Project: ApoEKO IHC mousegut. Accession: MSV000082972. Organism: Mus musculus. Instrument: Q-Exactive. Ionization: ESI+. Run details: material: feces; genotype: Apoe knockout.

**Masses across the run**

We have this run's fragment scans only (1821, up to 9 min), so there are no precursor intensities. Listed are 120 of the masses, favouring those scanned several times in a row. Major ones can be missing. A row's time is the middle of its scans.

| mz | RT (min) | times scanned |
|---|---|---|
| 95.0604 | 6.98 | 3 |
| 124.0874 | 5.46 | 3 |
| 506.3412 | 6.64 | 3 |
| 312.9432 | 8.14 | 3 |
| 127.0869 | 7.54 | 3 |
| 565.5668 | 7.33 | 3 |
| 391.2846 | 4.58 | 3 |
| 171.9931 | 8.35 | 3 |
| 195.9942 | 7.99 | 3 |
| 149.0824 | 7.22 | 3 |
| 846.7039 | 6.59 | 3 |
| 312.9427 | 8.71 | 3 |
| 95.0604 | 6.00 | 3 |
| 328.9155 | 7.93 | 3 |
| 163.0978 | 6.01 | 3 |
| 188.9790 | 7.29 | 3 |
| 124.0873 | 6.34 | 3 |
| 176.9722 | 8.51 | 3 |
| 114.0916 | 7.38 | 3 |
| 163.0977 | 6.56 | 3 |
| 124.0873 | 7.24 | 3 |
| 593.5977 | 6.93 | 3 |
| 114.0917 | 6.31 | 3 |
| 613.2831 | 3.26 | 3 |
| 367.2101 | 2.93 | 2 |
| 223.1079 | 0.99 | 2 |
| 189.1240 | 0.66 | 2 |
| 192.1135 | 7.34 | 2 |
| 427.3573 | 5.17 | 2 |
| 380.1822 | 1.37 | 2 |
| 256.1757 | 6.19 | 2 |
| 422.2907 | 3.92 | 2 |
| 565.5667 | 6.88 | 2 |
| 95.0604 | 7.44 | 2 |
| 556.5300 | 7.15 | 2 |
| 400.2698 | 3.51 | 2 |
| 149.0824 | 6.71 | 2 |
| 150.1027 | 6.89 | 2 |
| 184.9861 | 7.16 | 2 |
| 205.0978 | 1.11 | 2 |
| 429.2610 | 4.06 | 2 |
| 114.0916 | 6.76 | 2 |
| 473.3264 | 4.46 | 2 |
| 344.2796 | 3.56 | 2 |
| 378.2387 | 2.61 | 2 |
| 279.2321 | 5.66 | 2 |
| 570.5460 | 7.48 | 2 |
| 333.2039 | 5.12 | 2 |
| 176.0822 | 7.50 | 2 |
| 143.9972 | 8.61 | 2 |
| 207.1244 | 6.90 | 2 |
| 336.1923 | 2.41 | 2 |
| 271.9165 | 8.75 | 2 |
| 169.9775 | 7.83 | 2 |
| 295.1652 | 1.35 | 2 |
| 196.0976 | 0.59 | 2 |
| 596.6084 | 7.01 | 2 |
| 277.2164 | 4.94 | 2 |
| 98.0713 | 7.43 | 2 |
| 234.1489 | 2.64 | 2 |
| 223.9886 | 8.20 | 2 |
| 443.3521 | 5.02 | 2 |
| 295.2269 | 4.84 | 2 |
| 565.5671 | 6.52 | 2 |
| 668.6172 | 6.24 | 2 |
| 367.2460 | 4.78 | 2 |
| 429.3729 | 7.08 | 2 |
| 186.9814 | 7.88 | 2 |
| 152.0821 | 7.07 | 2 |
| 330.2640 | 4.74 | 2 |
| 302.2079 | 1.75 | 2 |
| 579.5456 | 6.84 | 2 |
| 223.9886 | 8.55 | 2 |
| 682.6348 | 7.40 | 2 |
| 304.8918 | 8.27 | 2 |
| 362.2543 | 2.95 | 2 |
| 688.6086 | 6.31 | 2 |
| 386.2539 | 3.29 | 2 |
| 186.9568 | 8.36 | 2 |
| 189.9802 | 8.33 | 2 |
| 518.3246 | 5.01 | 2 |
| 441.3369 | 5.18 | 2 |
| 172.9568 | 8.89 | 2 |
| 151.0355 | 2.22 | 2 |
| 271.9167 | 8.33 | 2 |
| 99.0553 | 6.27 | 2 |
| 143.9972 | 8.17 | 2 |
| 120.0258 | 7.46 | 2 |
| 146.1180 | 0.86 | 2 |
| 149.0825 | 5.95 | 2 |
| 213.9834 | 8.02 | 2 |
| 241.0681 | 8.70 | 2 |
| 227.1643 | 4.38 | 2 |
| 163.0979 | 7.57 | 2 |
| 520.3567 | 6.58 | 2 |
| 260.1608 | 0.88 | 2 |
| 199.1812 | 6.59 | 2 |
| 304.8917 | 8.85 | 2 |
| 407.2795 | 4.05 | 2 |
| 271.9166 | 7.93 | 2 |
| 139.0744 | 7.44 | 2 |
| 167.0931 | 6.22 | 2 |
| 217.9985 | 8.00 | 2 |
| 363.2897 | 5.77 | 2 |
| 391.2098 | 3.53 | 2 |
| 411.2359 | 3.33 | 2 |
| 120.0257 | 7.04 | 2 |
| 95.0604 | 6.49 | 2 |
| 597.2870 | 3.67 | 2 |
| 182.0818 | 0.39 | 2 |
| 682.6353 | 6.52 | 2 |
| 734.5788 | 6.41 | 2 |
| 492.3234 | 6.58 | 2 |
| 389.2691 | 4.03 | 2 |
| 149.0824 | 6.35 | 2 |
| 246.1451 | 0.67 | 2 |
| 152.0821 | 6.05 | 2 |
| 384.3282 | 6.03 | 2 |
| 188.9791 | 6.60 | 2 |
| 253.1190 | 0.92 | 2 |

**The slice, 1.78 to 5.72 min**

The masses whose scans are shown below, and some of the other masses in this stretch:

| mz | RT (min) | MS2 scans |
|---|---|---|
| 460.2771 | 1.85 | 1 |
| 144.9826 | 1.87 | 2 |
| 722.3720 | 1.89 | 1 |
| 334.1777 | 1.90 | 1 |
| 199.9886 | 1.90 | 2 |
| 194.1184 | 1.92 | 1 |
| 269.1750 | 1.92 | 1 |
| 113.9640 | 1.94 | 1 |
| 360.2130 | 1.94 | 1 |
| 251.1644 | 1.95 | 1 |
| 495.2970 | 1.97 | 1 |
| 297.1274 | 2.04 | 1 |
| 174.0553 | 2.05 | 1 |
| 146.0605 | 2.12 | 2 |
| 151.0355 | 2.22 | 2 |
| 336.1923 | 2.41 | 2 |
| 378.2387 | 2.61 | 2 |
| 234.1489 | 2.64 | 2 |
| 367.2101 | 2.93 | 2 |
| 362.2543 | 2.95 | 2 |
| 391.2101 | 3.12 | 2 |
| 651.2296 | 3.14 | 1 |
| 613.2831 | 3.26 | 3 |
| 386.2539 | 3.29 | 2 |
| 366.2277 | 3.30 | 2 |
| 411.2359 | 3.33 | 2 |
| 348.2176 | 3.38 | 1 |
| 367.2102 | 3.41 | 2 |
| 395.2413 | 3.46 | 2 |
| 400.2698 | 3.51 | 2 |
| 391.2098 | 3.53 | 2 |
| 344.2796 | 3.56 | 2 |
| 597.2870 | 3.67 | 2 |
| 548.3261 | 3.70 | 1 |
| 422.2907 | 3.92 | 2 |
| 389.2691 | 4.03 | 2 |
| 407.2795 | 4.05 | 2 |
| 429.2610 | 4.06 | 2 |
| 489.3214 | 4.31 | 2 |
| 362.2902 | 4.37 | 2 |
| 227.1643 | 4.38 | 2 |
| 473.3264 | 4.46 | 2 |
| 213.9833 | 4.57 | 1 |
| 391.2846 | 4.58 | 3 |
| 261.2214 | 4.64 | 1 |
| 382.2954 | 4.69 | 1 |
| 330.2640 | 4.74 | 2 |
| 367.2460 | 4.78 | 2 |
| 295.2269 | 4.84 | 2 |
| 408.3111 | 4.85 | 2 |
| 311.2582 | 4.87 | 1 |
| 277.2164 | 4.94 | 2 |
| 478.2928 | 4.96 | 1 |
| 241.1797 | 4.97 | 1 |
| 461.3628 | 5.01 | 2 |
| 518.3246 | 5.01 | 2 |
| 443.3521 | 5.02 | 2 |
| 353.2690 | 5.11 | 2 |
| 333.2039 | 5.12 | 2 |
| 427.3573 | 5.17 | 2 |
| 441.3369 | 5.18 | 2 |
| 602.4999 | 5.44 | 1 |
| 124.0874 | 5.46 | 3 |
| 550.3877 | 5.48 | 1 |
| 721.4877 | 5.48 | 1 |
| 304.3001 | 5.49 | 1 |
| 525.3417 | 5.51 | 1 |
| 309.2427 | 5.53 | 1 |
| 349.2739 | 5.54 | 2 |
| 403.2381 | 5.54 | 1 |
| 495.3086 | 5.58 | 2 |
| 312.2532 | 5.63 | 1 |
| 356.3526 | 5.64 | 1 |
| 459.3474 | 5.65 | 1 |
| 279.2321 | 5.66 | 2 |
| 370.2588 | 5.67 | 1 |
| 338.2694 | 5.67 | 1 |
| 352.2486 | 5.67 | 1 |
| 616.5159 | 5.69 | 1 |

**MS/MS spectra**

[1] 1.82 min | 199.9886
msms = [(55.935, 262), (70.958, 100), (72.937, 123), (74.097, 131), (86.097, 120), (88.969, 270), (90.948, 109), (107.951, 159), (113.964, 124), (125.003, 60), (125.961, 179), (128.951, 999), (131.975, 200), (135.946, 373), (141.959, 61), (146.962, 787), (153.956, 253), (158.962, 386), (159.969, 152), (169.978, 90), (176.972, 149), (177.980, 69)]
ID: Likely inorganic or metal-containing ion. (p = 0.80)

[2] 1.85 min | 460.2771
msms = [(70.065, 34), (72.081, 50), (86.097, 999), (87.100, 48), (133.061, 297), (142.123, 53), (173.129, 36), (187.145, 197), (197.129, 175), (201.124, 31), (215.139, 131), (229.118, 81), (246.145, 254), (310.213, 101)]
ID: Likely formula C20H37N5O7 ([M+H]+, ion C20H38N5O7+). (p = 0.99).
Annotated peaks: 72.081 = C4H10N+; 86.097 = C5H12N+; 133.061 = C4H9N2O3+; 142.123 = C8H16NO+; 187.145 = C9H19N2O2+; 197.129 = C10H17N2O2+; 215.139 = C10H19N2O3+; 229.118 = C10H17N2O4+; 246.145 = C10H20N3O4+; 310.213 = C16H28N3O3+

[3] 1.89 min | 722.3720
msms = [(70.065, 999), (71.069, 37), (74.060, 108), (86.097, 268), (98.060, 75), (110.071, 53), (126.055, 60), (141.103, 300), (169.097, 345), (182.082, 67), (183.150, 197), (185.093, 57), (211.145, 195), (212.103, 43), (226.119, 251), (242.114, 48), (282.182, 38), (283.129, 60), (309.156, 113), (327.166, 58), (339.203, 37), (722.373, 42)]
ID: Likely formula C33H51N7O11 ([M+H]+, ion C33H52N7O11+). (p = 0.91). Likely class: Polypeptides.
Candidates for C33H51N7O11 [M+H]+, with the chance of each: 0.16 CC(C)CC(N)C(=O)N1CCCC1C(=O)NC(C)C(=O)NCC(=O)NC(C(=O)NC(C(=O)NC(Cc1ccc(O)cc1)C(=O)O)C(C)O)C(C)O (in silico); 0.84 not listed
Annotated peaks: 70.065 = C4H8N+; 74.060 = C3H8NO+; 86.097 = C5H12N+; 98.060 = C5H8NO+; 110.071 = C5H8N3+; 126.055 = C6H8NO2+; 141.103 = C7H13N2O+; 169.097 = C8H13N2O2+; 182.082 = C9H12NO3+; 183.150 = C10H19N2O+; 185.093 = C8H13N2O3+; 211.145 = C11H19N2O2+; 212.103 = C9H14N3O3+; 226.119 = C10H16N3O3+; 242.114 = C10H16N3O4+; 283.129 = C13H19N2O5+; 722.373 = C33H52N7O11+ precursor

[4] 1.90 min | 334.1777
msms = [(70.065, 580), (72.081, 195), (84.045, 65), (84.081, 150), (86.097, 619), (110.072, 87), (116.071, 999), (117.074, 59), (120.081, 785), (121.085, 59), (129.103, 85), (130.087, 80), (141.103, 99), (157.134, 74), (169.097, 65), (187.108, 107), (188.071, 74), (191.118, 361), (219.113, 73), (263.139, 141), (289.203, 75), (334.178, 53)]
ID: Likely Ala-Phe-Pro, CC(N)C(=O)NC(Cc1ccccc1)C(=O)N1CCCC1C(=O)O or a close isomer (C17H23N3O4, [M+H]+). (p = 0.73).
Annotated peaks: 70.065 = C4H8N+; 72.081 = C4H10N+; 84.045 = C4H6NO+; 84.081 = C5H10N+; 86.097 = C5H12N+; 110.072 = C5H8N3+; 116.071 = C5H10NO2+; 120.081 = C8H10N+; 129.103 = C6H13N2O+; 130.087 = C6H12NO2+; 141.103 = C7H13N2O+; 157.134 = C8H17N2O+; 169.097 = C8H13N2O2+; 187.108 = C8H15N2O3+; 188.071 = C11H10NO2+; 191.118 = C11H15N2O+; 219.113 = C12H15N2O2+; 263.139 = C14H19N2O3+ loss of C3H5NO; 334.178 = C17H24N3O4+ precursor

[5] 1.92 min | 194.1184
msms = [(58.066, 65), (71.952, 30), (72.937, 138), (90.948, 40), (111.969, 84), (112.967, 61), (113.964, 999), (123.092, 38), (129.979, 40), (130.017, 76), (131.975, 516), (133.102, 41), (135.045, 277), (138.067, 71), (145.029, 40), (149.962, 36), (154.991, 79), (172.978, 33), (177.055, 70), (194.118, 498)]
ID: Tentative composition C11H16NO2+. Some main peaks are unassigned, so the spectrum may be mixed.

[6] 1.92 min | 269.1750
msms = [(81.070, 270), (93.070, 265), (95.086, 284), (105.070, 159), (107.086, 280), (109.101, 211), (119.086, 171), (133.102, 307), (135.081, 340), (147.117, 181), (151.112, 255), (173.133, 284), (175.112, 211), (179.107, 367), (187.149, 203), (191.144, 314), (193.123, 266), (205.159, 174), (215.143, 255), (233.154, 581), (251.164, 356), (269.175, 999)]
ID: Level 3: related to the [M+H-H2O]+ ion of Dihydroartemisinin, CC1CCC2C(C)C(O)OC3OC4(C)CCC1C32OO4, with +H2 (+2.0157 Da). That gives C15H25O4+. The formula is firmer than the structure.
Annotated peaks: 81.070 = C6H9+; 93.070 = C7H9+; 95.086 = C7H11+; 105.070 = C8H9+; 107.086 = C8H11+; 109.101 = C8H13+; 119.086 = C9H11+; 133.102 = C10H13+; 135.081 = C9H11O+; 147.117 = C11H15+; 151.112 = C10H15O+; 173.133 = C13H17+; 175.112 = C12H15O+; 187.149 = C14H19+; 191.144 = C13H19O+ loss of C2H6O3; 193.123 = C12H17O2+ loss of C3H8O2; 205.159 = C14H21O+ loss of CH2O2 + H2O; 215.143 = C15H19O+ loss of 3 H2O; 233.154 = C15H21O2+ loss of 2 H2O; 251.164 = C15H23O3+ loss of H2O; 269.175 = C15H25O4+ precursor

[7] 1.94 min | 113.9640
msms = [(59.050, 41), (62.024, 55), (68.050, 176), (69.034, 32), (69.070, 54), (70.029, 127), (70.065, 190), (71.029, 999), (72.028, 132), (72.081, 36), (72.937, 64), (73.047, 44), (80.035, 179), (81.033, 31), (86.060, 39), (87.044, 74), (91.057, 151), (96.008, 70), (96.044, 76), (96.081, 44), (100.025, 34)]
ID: Unassigned.

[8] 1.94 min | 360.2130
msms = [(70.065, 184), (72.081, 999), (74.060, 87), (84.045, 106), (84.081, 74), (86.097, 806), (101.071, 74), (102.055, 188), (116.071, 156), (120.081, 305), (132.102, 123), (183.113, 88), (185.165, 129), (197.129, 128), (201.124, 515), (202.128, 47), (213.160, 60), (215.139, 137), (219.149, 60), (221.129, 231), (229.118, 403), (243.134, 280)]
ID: Likely formula C16H29N3O6 ([M+H]+, ion C16H30N3O6+). (p = 0.98).
Candidates for C16H29N3O6 [M+H]+, with the chance of each: 0.07 Val-Glu-Ile, CCC(C)C(NC(=O)C(CCC(=O)O)NC(=O)C(N)C(C)C)C(=O)O; 0.03 Glu-Val-Ile, CCC(C)C(NC(=O)C(NC(=O)C(N)CCC(=O)O)C(C)C)C(=O)O; 0.90 not listed
Annotated peaks: 70.065 = C4H8N+; 72.081 = C4H10N+; 74.060 = C3H8NO+; 84.045 = C4H6NO+; 84.081 = C5H10N+; 86.097 = C5H12N+; 101.071 = C4H9N2O+; 102.055 = C4H8NO2+; 116.071 = C5H10NO2+; 120.081 = C8H10N+; 132.102 = C6H14NO2+; 183.113 = C9H15N2O2+; 185.165 = C10H21N2O+; 197.129 = C10H17N2O2+; 201.124 = C9H17N2O3+; 213.160 = C11H21N2O2+; 215.139 = C10H19N2O3+; 219.149 = C13H19N2O+; 229.118 = C10H17N2O4+; 243.134 = C11H19N2O4+

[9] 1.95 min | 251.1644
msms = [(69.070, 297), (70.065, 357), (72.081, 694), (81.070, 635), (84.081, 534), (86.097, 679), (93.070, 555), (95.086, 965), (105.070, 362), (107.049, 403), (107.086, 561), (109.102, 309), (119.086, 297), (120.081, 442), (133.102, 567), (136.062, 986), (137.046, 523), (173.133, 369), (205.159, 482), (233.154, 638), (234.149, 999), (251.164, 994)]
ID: Precursor loses H2O to 233.154, CH2O2 to 205.159. By mass alone: 173.133 C13H17+, 133.102 C10H13+, 119.086 C9H11+, 109.102 C8H13+, 107.086 C8H11+, 107.049 C7H7O+, 105.070 C8H9+, 95.086 C7H11+, 93.070 C7H9+, 86.097 C5H12N+, 84.081 C5H10N+, 81.070 C6H9+, 72.081 C4H10N+, 70.065 C4H8N+, 69.070 C5H9+. Commonly read as 86.097 (leucine or isoleucine immonium), 84.081 (lysine or pipecolate immonium), 70.065 (proline immonium), though other structures fit.

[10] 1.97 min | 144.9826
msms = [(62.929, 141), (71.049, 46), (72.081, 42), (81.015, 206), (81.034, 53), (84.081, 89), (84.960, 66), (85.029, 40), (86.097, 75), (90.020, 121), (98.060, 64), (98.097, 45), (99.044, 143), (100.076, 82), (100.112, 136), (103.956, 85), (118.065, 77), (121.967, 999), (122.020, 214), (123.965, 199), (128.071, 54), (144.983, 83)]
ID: Likely inorganic or metal-containing ion. This scan alone may not settle the call. (p = 0.78)

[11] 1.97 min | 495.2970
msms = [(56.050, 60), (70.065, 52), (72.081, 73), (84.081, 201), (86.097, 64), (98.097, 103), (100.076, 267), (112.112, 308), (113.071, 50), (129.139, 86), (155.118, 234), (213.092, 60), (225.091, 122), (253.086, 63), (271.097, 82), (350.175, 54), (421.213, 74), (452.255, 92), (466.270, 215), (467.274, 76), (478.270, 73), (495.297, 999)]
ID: Likely formula C28H38N4O4 ([M+H]+, ion C28H39N4O4+). (p = 0.95). Likely class: Macrolactams.
Candidates for C28H38N4O4 [M+H]+, with the chance of each: 0.17 O=C1CC2NCCCNCCCCN(CCCN1)C(=O)CCc1ccc(O)c(c1)Oc1ccc2cc1 (in silico); 0.03 O=C1CC2NCCCNCCCCN(CCCN1)C(=O)C(Cc1ccc(O)cc1)c1cc2ccc1O (in silico); 0.80 not listed
Annotated peaks: 56.050 = C3H6N+; 70.065 = C4H8N+; 72.081 = C4H10N+; 84.081 = C5H10N+; 86.097 = C5H12N+; 98.097 = C6H12N+; 100.076 = C5H10NO+; 112.112 = C7H14N+; 113.071 = C5H9N2O+; 129.139 = C7H17N2+; 155.118 = C8H15N2O+; 213.092 = C14H13O2+; 225.091 = C15H13O2+; 253.086 = C16H13O3+; 271.097 = C16H15O4+; 350.175 = C22H24NO3+; 421.213 = C25H29N2O4+ loss of C3H10N2; 452.255 = C26H34N3O4+ loss of C2H5N; 466.270 = C27H36N3O4+ loss of CH3N; 478.270 = C28H36N3O4+ loss of NH3; 495.297 = C28H39N4O4+ precursor

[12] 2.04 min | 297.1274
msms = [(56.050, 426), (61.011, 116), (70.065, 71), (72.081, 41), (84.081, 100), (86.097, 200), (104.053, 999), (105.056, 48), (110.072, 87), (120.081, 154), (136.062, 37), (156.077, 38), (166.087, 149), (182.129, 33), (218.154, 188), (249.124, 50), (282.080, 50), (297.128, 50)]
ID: Level 3: C14H20N2O3S | [M+H]+ | H-Met-Phe-OH or isomer | CSCCC(N)C(=O)NC(Cc1ccccc1)C(=O)O. Belongs to Organic acids and derivatives > Carboxylic acids and derivatives.
Annotated peaks: 56.050 = C3H6N+; 61.011 = C2H5S+; 70.065 = C4H8N+; 72.081 = C4H10N+; 84.081 = C5H10N+; 86.097 = C5H12N+; 104.053 = C4H10NS+; 120.081 = C8H10N+; 166.087 = C9H12NO2+; 249.124 = C13H17N2O3+ loss of CH4S; 297.128 = C14H21N2O3S+ precursor

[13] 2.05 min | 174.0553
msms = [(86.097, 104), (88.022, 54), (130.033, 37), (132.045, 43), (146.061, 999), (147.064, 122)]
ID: Composition C10H8NO2+; not identified further. (p = 0.99).
Candidates, with the chance of each: 0.09 N-Phenylmaleimide, O=C1C=CC(=O)N1c1ccccc1 as [M+H]+; 0.06 (2-oxo-2,3-dihydro-1H-indol-3-yl)acetic acid, O=C(O)CC1C(O)=Nc2ccccc21 as [M+H-H2O]+; 0.85 not listed
Annotated peaks: 132.045 = C8H6NO+ loss of C2H2O; 146.061 = C9H8NO+ loss of CO

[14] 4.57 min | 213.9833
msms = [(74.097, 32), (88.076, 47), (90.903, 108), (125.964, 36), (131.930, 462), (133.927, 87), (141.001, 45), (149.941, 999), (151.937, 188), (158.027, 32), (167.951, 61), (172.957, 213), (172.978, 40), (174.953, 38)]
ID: Likely inorganic or metal-containing ion. (p = 0.80)

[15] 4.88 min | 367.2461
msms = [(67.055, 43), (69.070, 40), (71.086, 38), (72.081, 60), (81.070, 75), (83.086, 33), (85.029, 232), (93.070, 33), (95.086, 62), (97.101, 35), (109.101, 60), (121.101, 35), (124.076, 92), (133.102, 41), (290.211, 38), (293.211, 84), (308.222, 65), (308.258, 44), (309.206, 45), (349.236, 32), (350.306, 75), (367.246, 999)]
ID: Tentative composition C19H36NaO5+. This scan alone may not settle the call. (p = 0.73).
Candidates for C19H36O5 [M+Na]+, with the chance of each: 0.18 bempedoic acid, CC(C)(CCCCCC(O)CCCCCC(C)(C)C(=O)O)C(=O)O; 0.82 not listed
Annotated peaks: 67.055 = C5H7+; 69.070 = C5H9+; 71.086 = C5H11+; 81.070 = C6H9+; 83.086 = C6H11+; 85.029 = C4H5O2+; 93.070 = C7H9+; 95.086 = C7H11+; 97.101 = C7H13+; 109.101 = C8H13+; 121.101 = C9H13+; 133.102 = C10H13+; 293.211 = C18H29O3+; 349.236 = C19H34NaO4+ loss of H2O; 367.246 = C19H36NaO5+ precursor

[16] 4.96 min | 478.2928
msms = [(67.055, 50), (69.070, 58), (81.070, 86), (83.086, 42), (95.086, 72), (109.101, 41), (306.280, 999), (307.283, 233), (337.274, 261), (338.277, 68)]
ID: [M+H]+ of C23H44NO7P; a weak lead is GP-NAE 18:2, CCCCCC=CCC=CCCCCCCCC(=O)NCCOP(=O)(O)OCC(O)CO or something close to it. (p = 0.57). Likely class: Glycerophospholipids.
Annotated peaks: 67.055 = C5H7+; 69.070 = C5H9+; 81.070 = C6H9+; 83.086 = C6H11+; 95.086 = C7H11+; 109.101 = C8H13+; 306.280 = C20H36NO+; 337.274 = C21H37O3+

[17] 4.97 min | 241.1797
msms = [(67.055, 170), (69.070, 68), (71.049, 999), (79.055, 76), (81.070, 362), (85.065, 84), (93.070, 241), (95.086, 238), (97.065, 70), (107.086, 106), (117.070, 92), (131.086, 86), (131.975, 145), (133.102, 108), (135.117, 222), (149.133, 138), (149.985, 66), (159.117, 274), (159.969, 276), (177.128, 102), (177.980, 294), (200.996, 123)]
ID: Likely formula C14H24O3 ([M+H]+, ion C14H25O3+). (p = 0.84).
Candidates for C14H24O3 [M+H]+, with the chance of each: 0.21 methyl 12-methoxydodeca-9,11-dienoate, COC=CC=CCCCCCCCC(=O)OC; 0.79 not listed
Annotated peaks: 67.055 = C5H7+; 69.070 = C5H9+; 71.049 = C4H7O+; 79.055 = C6H7+; 81.070 = C6H9+; 85.065 = C5H9O+; 93.070 = C7H9+; 95.086 = C7H11+; 97.065 = C6H9O+; 107.086 = C8H11+; 117.070 = C9H9+; 131.086 = C10H11+; 135.117 = C10H15+; 149.133 = C11H17+ loss of C3H8O3; 159.117 = C12H15+; 177.128 = C12H17O+

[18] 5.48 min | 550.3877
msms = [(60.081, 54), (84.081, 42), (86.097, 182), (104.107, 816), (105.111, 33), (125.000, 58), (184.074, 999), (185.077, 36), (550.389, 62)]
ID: lysophosphatidylcholine; LPC 20:1; C28H56NO7P; [M+H]+. Double-bond position and branching are not determined.
Annotated peaks: 60.081 = C3H10N+; 84.081 = C5H10N+; 86.097 = C5H12N+; 104.107 = C5H14NO+; 125.000 = C2H6O4P+; 184.074 = C5H15NO4P+; 550.389 = C28H57NO7P+ precursor

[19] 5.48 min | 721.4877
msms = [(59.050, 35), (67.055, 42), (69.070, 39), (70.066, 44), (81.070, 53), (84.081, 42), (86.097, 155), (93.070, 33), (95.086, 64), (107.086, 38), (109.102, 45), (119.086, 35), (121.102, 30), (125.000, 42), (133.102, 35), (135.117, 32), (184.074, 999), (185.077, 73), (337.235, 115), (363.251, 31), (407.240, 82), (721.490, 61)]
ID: By mass alone: 95.086 C7H11+, 86.097 C5H12N+, 81.070 C6H9+.

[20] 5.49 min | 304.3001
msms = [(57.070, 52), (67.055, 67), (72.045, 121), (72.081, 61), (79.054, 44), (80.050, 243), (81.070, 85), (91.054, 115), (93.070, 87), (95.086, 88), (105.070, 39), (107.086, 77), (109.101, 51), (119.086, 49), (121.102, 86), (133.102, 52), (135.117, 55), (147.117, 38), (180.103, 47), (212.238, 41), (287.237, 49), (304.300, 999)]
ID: Tentative composition C21H38N+. (p = 0.80).
Annotated peaks: 57.070 = C4H9+; 67.055 = C5H7+; 72.081 = C4H10N+; 79.054 = C6H7+; 80.050 = C5H6N+; 81.070 = C6H9+; 91.054 = C7H7+; 93.070 = C7H9+; 95.086 = C7H11+; 105.070 = C8H9+; 107.086 = C8H11+; 109.101 = C8H13+; 119.086 = C9H11+; 121.102 = C9H13+; 133.102 = C10H13+; 135.117 = C10H15+; 147.117 = C11H15+; 212.238 = C14H30N+ loss of C7H8; 304.300 = C21H38N+ precursor

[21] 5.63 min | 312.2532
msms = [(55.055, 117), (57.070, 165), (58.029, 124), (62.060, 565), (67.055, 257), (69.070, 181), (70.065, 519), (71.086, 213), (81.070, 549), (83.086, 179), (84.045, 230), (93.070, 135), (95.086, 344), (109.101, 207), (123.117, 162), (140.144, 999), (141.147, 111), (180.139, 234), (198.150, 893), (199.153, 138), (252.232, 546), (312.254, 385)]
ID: Tentative composition C18H34NO3+. (p = 0.71).
Annotated peaks: 55.055 = C4H7+; 57.070 = C4H9+; 58.029 = C2H4NO+; 62.060 = C2H8NO+; 67.055 = C5H7+; 69.070 = C5H9+; 70.065 = C4H8N+; 71.086 = C5H11+; 81.070 = C6H9+; 83.086 = C6H11+; 84.045 = C4H6NO+; 93.070 = C7H9+; 95.086 = C7H11+; 109.101 = C8H13+; 123.117 = C9H15+; 140.144 = C9H18N+; 180.139 = C11H18NO+; 198.150 = C11H20NO2+; 252.232 = C16H30NO+ loss of C2H4O2; 312.254 = C18H34NO3+ precursor

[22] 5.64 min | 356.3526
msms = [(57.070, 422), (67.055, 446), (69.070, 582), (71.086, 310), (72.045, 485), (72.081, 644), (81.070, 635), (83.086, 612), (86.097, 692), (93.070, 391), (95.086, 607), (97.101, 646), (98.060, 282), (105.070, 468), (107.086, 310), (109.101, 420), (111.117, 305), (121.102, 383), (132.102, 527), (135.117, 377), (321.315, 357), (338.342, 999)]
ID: Likely formula C22H45NO2 ([M+H]+, ion C22H46NO2+). (p = 0.72).
Annotated peaks: 57.070 = C4H9+; 67.055 = C5H7+; 69.070 = C5H9+; 71.086 = C5H11+; 72.045 = C3H6NO+; 72.081 = C4H10N+; 81.070 = C6H9+; 83.086 = C6H11+; 86.097 = C5H12N+; 93.070 = C7H9+; 95.086 = C7H11+; 97.101 = C7H13+; 98.060 = C5H8NO+; 105.070 = C8H9+; 107.086 = C8H11+; 109.101 = C8H13+; 111.117 = C8H15+; 121.102 = C9H13+; 132.102 = C6H14NO2+; 135.117 = C10H15+; 321.315 = C22H41O+ loss of H2O + NH3; 338.342 = C22H44NO+ loss of H2O

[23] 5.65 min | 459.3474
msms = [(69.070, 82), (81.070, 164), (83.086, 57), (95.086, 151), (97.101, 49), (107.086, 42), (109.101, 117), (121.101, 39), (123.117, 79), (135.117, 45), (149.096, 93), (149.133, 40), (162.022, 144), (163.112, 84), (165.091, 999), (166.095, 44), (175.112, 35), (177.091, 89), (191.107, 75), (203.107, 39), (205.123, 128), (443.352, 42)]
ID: Composition C29H47O4+; not identified further. (p = 1.00). Likely class: Prenol lipids.
Annotated peaks: 69.070 = C5H9+; 81.070 = C6H9+; 83.086 = C6H11+; 95.086 = C7H11+; 97.101 = C7H13+; 107.086 = C8H11+; 109.101 = C8H13+; 123.117 = C9H15+; 135.117 = C10H15+; 149.096 = C10H13O+; 163.112 = C11H15O+; 165.091 = C10H13O2+; 177.091 = C11H13O2+; 191.107 = C12H15O2+; 205.123 = C13H17O2+

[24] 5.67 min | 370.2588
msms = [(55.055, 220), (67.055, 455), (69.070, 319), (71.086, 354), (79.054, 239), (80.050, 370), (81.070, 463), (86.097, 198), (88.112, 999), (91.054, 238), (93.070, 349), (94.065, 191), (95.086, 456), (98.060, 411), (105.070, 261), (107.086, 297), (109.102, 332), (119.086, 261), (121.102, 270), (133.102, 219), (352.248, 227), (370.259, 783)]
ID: Composition C20H36NO5+; not identified further. (p = 0.99).
Annotated peaks: 55.055 = C4H7+; 67.055 = C5H7+; 69.070 = C5H9+; 71.086 = C5H11+; 79.054 = C6H7+; 80.050 = C5H6N+; 81.070 = C6H9+; 86.097 = C5H12N+; 88.112 = C5H14N+; 91.054 = C7H7+; 93.070 = C7H9+; 94.065 = C6H8N+; 95.086 = C7H11+; 98.060 = C5H8NO+; 105.070 = C8H9+; 107.086 = C8H11+; 109.102 = C8H13+; 119.086 = C9H11+; 121.102 = C9H13+; 133.102 = C10H13+; 352.248 = C20H34NO4+ loss of H2O; 370.259 = C20H36NO5+ precursor

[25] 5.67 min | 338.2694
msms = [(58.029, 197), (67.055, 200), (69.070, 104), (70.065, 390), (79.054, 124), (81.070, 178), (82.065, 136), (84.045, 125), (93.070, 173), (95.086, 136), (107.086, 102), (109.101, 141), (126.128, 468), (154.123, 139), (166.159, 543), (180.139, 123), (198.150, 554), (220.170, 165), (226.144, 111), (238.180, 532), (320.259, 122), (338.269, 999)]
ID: Composition C20H36NO3+; not identified further. (p = 0.97).
Annotated peaks: 58.029 = C2H4NO+; 67.055 = C5H7+; 69.070 = C5H9+; 70.065 = C4H8N+; 79.054 = C6H7+; 81.070 = C6H9+; 82.065 = C5H8N+; 84.045 = C4H6NO+; 93.070 = C7H9+; 95.086 = C7H11+; 107.086 = C8H11+; 109.101 = C8H13+; 126.128 = C8H16N+; 154.123 = C9H16NO+; 166.159 = C11H20N+; 180.139 = C11H18NO+; 198.150 = C11H20NO2+; 220.170 = C14H22NO+; 226.144 = C12H20NO3+; 238.180 = C14H24NO2+; 320.259 = C20H34NO2+ loss of H2O; 338.269 = C20H36NO3+ precursor

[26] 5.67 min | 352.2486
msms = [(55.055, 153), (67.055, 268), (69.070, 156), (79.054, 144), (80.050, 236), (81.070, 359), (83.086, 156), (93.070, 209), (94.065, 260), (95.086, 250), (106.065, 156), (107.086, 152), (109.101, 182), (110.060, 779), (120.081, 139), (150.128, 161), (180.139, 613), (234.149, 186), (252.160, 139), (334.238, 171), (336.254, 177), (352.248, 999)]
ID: Composition C20H34NO4+; not identified further. (p = 0.99).
Annotated peaks: 55.055 = C4H7+; 67.055 = C5H7+; 69.070 = C5H9+; 79.054 = C6H7+; 80.050 = C5H6N+; 81.070 = C6H9+; 83.086 = C6H11+; 93.070 = C7H9+; 94.065 = C6H8N+; 95.086 = C7H11+; 106.065 = C7H8N+; 107.086 = C8H11+; 109.101 = C8H13+; 110.060 = C6H8NO+; 120.081 = C8H10N+; 150.128 = C10H16N+; 180.139 = C11H18NO+; 234.149 = C14H20NO2+; 252.160 = C14H22NO3+; 334.238 = C20H32NO3+ loss of H2O; 352.248 = C20H34NO4+ precursor

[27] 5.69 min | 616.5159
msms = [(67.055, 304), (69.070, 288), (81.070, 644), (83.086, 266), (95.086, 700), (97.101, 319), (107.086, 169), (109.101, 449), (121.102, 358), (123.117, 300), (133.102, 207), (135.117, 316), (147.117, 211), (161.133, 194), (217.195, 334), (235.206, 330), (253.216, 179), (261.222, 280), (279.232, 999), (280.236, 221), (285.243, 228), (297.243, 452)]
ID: Composition C35H70NO7+; not identified further. (p = 1.00). Likely class: Fatty Acyls.
Annotated peaks: 67.055 = C5H7+; 69.070 = C5H9+; 81.070 = C6H9+; 83.086 = C6H11+; 95.086 = C7H11+; 97.101 = C7H13+; 107.086 = C8H11+; 109.101 = C8H13+; 121.102 = C9H13+; 123.117 = C9H15+; 133.102 = C10H13+; 135.117 = C10H15+; 147.117 = C11H15+; 161.133 = C12H17+; 217.195 = C16H25+; 235.206 = C16H27O+; 253.216 = C16H29O2+; 261.222 = C18H29O+; 279.232 = C18H31O2+; 285.243 = C17H33O3+; 297.243 = C18H33O3+

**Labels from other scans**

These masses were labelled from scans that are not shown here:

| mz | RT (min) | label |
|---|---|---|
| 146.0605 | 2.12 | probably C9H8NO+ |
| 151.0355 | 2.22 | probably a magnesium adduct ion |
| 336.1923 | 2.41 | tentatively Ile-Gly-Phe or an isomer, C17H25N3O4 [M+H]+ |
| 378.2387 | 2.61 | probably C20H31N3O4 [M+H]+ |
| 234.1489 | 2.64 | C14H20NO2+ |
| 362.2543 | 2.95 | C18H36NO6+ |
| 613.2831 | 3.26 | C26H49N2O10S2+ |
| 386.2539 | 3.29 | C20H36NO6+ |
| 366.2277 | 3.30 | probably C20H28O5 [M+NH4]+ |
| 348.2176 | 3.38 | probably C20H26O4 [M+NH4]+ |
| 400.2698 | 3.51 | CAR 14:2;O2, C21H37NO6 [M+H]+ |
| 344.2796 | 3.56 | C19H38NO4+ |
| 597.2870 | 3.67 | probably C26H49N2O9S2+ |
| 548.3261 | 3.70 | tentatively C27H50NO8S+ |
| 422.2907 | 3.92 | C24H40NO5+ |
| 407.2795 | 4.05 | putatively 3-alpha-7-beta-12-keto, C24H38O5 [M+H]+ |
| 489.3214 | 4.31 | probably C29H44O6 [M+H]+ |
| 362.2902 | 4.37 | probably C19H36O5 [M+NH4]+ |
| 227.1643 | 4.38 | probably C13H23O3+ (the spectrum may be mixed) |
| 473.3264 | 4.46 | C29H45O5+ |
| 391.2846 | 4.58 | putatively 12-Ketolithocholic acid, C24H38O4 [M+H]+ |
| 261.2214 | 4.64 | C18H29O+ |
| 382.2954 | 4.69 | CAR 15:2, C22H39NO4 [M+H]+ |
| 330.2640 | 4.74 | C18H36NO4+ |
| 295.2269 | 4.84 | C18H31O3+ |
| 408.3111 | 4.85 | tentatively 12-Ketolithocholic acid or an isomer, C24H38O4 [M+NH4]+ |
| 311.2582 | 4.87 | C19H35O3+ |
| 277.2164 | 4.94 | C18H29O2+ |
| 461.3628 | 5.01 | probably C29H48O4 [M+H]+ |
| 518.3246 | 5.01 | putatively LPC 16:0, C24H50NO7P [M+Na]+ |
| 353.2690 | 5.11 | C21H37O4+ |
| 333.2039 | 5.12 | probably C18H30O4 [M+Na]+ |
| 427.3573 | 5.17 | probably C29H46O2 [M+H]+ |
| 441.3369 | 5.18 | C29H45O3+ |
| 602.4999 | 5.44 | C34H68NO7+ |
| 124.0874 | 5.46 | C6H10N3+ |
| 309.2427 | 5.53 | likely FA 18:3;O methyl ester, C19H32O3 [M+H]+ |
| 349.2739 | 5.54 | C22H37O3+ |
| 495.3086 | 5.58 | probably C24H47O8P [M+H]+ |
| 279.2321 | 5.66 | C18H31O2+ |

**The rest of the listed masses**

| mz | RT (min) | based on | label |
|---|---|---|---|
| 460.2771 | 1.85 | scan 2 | probably C20H37N5O7 [M+H]+ |
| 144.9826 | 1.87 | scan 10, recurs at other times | probably an inorganic or metal-containing ion (perhaps background, or a peak's tail) |
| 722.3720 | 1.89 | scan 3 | probably C33H51N7O11 [M+H]+ |
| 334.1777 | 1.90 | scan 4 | likely Ala-Phe-Pro or an isomer, C17H23N3O4 [M+H]+ |
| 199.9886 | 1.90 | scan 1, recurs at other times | probably an inorganic or metal-containing ion (perhaps background, or a peak's tail) |
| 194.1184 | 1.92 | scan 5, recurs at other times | tentatively C11H16NO2+ (the spectrum may be mixed) (perhaps background, or a peak's tail) |
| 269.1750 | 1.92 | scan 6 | C15H25O4+ |
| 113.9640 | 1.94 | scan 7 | unassigned |
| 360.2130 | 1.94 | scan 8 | probably C16H29N3O6 [M+H]+ |
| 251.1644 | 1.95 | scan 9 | unassigned |
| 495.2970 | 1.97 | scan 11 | probably C28H38N4O4 [M+H]+ |
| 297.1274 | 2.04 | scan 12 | tentatively H-Met-Phe-OH or an isomer, C14H20N2O3S [M+H]+ |
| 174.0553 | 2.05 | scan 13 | C10H8NO2+ |
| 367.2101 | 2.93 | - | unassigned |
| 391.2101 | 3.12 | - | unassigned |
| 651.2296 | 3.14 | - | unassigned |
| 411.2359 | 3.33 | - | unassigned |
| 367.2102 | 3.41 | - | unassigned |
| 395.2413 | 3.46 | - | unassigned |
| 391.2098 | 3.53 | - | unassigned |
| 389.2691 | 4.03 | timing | probably [M+H-H2O]+ of the molecule that gives 407.2795 (putatively 3-alpha-7-beta-12-keto) |
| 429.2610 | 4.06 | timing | probably [M+Na]+ of the molecule that gives 407.2795 (putatively 3-alpha-7-beta-12-keto) |
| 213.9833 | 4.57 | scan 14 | probably an inorganic or metal-containing ion |
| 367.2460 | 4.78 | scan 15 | tentatively C19H36NaO5+ |
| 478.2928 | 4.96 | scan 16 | tentatively GP-NAE 18:2 or an isomer, C23H44NO7P [M+H]+ |
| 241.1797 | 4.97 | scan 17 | probably C14H24O3 [M+H]+ |
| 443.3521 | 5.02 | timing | probably [M+H-H2O]+ of the molecule that gives 461.3628 (C29H48O4) |
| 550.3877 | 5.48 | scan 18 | LPC 20:1, C28H56NO7P [M+H]+ |
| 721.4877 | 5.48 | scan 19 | unassigned |
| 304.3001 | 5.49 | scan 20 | tentatively C21H38N+ |
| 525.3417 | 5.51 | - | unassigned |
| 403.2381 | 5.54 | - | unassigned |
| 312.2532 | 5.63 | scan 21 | tentatively C18H34NO3+ |
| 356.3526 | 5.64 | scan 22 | probably C22H45NO2 [M+H]+ |
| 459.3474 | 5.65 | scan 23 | C29H47O4+ |
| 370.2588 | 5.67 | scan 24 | C20H36NO5+ |
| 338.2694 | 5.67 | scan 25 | C20H36NO3+ |
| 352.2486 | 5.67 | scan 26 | C20H34NO4+ |
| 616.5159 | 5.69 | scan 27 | C35H70NO7+ |

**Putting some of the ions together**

- At 4.05 min, 3 masses probably come from one molecule, putatively 3-alpha-7-beta-12-keto (C24H38O5): 407.2795 [M+H]+, 429.2610 [M+Na]+ and 389.2691 [M+H-H2O]+.
- At 5.01 min, 2 masses probably come from one molecule, C29H48O4: 461.3628 [M+H]+ and 443.3521 [M+H-H2O]+.